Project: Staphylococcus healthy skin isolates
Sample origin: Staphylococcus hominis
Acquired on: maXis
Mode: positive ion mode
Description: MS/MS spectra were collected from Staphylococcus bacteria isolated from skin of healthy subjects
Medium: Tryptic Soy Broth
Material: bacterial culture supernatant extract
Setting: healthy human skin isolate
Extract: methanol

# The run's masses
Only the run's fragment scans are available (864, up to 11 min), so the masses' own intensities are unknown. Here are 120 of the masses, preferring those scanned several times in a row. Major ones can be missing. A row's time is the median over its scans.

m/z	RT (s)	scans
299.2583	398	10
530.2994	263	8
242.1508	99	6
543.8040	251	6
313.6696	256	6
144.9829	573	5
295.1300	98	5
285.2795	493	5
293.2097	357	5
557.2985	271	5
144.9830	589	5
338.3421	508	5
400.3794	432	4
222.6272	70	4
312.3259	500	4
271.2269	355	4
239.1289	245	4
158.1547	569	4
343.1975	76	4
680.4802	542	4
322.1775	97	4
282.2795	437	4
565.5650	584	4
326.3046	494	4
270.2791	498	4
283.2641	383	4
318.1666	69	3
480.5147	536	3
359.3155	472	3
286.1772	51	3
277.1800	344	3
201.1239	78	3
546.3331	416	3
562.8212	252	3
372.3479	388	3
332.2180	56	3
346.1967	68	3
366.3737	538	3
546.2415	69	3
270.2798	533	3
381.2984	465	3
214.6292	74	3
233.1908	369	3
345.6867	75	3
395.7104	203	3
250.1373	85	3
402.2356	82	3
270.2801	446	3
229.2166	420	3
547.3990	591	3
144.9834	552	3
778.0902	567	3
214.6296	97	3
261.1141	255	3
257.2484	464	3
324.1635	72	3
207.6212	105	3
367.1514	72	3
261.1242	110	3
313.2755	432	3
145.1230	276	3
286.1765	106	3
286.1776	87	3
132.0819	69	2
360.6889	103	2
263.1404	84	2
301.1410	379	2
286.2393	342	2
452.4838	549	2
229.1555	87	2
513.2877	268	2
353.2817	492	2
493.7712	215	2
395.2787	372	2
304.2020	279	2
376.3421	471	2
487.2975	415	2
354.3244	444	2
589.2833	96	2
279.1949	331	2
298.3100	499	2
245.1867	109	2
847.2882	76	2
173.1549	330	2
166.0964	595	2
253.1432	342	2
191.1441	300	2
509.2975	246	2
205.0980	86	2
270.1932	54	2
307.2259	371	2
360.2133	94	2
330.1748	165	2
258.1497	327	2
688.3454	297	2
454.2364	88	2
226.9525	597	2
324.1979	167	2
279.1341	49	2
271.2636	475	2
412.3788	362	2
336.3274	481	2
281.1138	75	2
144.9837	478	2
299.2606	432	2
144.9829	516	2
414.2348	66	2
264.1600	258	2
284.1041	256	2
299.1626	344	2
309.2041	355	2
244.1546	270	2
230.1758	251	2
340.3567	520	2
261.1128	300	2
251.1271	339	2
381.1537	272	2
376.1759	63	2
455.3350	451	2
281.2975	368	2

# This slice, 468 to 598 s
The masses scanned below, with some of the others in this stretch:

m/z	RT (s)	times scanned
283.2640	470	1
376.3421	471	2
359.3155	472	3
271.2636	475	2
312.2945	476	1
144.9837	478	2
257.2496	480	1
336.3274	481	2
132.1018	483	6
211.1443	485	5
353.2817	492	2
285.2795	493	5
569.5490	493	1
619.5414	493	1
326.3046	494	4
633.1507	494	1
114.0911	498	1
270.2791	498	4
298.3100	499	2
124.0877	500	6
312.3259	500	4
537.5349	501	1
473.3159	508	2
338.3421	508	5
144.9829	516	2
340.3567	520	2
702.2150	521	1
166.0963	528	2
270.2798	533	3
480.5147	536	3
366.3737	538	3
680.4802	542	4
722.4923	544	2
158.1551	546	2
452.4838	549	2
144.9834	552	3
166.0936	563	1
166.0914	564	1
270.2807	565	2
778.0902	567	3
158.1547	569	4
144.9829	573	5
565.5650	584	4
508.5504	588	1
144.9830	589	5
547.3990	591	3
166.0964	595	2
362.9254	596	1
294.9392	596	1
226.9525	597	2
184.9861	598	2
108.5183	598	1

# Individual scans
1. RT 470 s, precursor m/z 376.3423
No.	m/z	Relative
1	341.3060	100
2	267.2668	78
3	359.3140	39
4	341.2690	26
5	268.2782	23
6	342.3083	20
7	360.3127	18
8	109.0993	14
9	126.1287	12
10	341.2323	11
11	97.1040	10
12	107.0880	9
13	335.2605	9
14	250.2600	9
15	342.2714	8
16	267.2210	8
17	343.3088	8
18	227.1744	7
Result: A weak lead: MG 18:0, C21H42O4, [M+NH4]+.
Assigned peaks: 109.0993 C8H13+; 267.2668 C18H35O+; 341.3060 C21H41O3+; 359.3140 C21H43O4+; 360.3127 C20H42NO4+

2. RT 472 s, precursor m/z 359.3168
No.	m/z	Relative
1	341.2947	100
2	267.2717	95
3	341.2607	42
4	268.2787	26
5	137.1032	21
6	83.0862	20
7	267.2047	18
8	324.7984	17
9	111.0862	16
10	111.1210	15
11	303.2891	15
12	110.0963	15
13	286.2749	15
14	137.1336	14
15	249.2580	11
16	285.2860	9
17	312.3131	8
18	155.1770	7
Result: Comes out with scan 1, and the two masses fit one molecule, C21H42O4, as [M+NH4]+ there and [M+H]+ here. That would make the ion C21H43O4+.

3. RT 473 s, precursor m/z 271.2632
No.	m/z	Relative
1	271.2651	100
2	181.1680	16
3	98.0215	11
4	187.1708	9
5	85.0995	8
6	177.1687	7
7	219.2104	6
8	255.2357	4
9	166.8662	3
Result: Ion formula probably C17H35O2+. This scan alone may not settle the call.

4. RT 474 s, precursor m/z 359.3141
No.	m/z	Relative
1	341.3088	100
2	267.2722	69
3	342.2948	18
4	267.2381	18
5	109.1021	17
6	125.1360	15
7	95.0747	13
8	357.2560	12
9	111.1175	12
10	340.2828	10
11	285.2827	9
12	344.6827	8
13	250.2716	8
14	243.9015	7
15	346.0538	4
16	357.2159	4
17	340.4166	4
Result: Appears at about the same time as scan 1, and together they fit one molecule, C21H42O4, as [M+NH4]+ there and [M+H]+ here. The ion is then C21H43O4+.

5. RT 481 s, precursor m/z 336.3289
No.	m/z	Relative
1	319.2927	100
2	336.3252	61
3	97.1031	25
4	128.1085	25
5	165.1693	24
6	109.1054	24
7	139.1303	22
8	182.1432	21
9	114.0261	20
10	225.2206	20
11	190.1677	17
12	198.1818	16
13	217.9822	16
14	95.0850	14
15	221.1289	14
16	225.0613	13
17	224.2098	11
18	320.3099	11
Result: Ion formula probably C22H42NO+. This scan alone may not settle the call. Much of the strong signal is not assigned to this ion.

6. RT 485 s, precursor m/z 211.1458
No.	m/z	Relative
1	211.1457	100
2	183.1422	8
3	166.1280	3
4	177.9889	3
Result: Ion formula C11H19N2O2+; adduct and structure open. This scan alone may not settle the call.

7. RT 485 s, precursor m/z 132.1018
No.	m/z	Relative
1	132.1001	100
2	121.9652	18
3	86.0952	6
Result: Ion formula C6H14NO2+; adduct and structure open. This scan alone may not settle the call.

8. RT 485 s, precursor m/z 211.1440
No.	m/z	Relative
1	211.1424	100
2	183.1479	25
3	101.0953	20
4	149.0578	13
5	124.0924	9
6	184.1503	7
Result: Likely formula C11H18N2O2 ([M+H]+, ion C11H19N2O2+). Likely class: Carboxylic acids and derivatives.
Structure candidates for C11H18N2O2 [M+H]+, most likely first: Cyclo(proline-leucine), CC(C)CC1NC(=O)C2CCCN2C1=O: 11%; something else: 89%
Assigned peaks: 101.0953 C6H13O+; 183.1479 C10H19N2O+; 211.1424 C11H19N2O2+ (precursor)

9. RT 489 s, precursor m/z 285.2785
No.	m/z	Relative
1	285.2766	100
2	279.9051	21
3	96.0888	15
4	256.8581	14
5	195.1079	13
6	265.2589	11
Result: Ion formula probably C18H37O2+.

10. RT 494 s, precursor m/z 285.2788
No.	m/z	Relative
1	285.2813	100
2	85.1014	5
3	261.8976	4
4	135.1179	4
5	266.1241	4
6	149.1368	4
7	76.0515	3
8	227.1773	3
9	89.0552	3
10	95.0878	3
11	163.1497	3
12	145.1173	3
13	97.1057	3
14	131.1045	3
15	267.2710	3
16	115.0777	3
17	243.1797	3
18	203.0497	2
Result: Likely formula C18H36O2 ([M+H]+, ion C18H37O2+).

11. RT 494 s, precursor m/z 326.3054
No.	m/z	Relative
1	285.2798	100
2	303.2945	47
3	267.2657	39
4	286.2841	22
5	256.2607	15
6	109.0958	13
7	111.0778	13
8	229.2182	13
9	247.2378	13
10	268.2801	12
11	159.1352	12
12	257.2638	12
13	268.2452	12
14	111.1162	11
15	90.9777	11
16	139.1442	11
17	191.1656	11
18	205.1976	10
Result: Ion formula C20H40NO2+; adduct and structure open.

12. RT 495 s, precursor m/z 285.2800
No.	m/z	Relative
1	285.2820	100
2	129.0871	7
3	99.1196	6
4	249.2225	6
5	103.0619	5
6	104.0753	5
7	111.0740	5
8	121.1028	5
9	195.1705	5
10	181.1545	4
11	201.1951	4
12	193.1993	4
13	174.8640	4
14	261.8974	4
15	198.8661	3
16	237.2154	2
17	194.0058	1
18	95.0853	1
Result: Ion formula probably C18H37O2+. This scan alone may not settle the call.

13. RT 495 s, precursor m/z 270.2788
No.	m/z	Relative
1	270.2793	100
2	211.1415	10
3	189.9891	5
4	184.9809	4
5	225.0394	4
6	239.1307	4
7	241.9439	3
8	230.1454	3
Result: Ion formula probably C17H36NO+. This scan alone may not settle the call.

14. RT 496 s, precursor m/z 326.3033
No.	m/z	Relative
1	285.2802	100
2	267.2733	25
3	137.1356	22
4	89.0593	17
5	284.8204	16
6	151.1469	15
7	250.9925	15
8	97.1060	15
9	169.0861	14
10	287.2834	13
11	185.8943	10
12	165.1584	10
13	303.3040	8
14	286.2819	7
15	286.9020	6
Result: Ion formula probably C20H40NO2+.

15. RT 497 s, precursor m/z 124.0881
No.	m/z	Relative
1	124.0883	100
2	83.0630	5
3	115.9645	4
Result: Ion formula probably C6H10N3+. This scan alone may not settle the call.

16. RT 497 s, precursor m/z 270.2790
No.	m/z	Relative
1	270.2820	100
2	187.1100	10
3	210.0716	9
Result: Ion formula probably C17H36NO+. This scan alone may not settle the call.

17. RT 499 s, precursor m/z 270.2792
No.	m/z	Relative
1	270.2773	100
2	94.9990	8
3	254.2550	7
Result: Ion formula probably C17H36NO+. This scan alone may not settle the call.

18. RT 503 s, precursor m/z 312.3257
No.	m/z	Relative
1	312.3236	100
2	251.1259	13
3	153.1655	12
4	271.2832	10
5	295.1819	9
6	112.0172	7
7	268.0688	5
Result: Ion formula probably C20H42NO+. This scan alone may not settle the call.

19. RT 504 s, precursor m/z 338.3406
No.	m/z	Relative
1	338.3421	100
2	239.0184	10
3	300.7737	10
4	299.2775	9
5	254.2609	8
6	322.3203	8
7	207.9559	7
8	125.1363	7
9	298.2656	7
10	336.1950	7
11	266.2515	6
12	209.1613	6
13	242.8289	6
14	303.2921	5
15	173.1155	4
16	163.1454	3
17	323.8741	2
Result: Ion formula C22H44NO+; adduct and structure open. This scan alone may not settle the call.

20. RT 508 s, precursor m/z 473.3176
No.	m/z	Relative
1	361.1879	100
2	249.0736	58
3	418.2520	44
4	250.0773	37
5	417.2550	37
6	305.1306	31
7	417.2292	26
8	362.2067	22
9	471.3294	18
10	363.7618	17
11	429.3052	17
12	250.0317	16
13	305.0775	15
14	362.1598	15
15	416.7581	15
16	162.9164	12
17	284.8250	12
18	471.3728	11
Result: Ion formula C29H46O3P+; adduct and structure open. This scan alone may not settle the call. Much of the strong signal is not assigned to this ion.

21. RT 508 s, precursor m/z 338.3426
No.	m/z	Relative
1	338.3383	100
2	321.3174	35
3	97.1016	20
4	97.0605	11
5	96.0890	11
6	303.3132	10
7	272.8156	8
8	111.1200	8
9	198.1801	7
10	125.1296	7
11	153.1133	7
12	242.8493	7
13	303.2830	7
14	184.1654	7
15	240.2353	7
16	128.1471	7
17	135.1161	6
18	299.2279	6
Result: Ion formula probably C22H44NO+.

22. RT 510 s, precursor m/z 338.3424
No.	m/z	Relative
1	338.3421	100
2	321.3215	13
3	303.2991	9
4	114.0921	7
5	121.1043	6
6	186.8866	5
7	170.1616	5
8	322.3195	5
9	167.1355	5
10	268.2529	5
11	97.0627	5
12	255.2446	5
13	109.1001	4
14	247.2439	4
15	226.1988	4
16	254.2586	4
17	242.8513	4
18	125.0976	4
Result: Ion formula probably C22H44NO+.

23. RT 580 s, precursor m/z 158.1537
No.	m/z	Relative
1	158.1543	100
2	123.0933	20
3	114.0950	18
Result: Ion formula probably C9H20NO+. This scan alone may not settle the call.

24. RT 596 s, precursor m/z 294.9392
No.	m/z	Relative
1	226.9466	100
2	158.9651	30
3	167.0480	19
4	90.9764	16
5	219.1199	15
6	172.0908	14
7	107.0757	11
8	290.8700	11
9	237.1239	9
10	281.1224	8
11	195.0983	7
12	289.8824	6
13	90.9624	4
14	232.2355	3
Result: Reads as salt cluster ion. This scan alone may not settle the call.

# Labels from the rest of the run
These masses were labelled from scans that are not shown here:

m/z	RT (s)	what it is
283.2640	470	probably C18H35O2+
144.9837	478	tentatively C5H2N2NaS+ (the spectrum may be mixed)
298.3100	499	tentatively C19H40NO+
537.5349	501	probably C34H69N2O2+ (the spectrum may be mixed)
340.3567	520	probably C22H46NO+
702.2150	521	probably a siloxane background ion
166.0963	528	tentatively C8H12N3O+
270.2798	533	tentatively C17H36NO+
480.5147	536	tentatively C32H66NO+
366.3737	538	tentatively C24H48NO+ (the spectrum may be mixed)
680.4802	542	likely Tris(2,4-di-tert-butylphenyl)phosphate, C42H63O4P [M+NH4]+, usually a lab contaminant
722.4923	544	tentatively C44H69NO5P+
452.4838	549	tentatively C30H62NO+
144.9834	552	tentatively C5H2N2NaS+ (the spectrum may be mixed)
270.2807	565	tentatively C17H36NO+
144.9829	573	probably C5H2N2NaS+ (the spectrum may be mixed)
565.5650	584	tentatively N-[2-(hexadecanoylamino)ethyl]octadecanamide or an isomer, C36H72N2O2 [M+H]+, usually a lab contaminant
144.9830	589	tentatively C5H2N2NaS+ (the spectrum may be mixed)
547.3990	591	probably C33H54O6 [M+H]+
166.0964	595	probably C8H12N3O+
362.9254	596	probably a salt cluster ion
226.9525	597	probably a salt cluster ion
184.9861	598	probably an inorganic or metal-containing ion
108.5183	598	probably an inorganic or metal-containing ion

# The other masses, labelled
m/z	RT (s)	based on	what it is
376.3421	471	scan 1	tentatively MG 18:0, C21H42O4 [M+NH4]+
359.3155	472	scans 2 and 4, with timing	probably [M+H]+ of the molecule that gives 376.3421 (tentatively MG 18:0)
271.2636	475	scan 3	tentatively C17H35O2+
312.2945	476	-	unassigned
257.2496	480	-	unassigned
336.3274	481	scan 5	tentatively C22H42NO+ (the spectrum may be mixed)
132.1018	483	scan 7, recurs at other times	probably C6H14NO2+ (perhaps background, or a peak's tail)
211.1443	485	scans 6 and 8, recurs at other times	probably C11H18N2O2 [M+H]+ (perhaps background, or a peak's tail)
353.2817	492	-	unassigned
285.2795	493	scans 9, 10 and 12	probably C18H36O2 [M+H]+
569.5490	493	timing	probably [2M+H]+ of the molecule that gives 285.2795 (C18H36O2)
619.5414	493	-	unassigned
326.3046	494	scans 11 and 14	probably C20H40NO2+
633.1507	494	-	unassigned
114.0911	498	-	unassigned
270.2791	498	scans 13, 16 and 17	tentatively C17H36NO+
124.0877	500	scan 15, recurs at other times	tentatively C6H10N3+ (perhaps background, or a peak's tail)
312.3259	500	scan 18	tentatively C20H42NO+
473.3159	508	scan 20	probably C29H46O3P+ (the spectrum may be mixed)
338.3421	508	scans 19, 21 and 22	probably C22H44NO+
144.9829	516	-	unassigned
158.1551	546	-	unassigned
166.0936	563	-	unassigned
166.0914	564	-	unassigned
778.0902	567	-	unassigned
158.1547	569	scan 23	tentatively C9H20NO+
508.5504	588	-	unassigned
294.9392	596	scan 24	probably a salt cluster ion

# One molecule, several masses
- At 471 s, 2 masses probably come from one molecule, tentatively MG 18:0 (C21H42O4): 376.3421 [M+NH4]+ and 359.3155 [M+H]+.
- At 493 s, 2 masses probably come from one molecule, C18H36O2: 285.2795 [M+H]+ and 569.5490 [2M+H]+.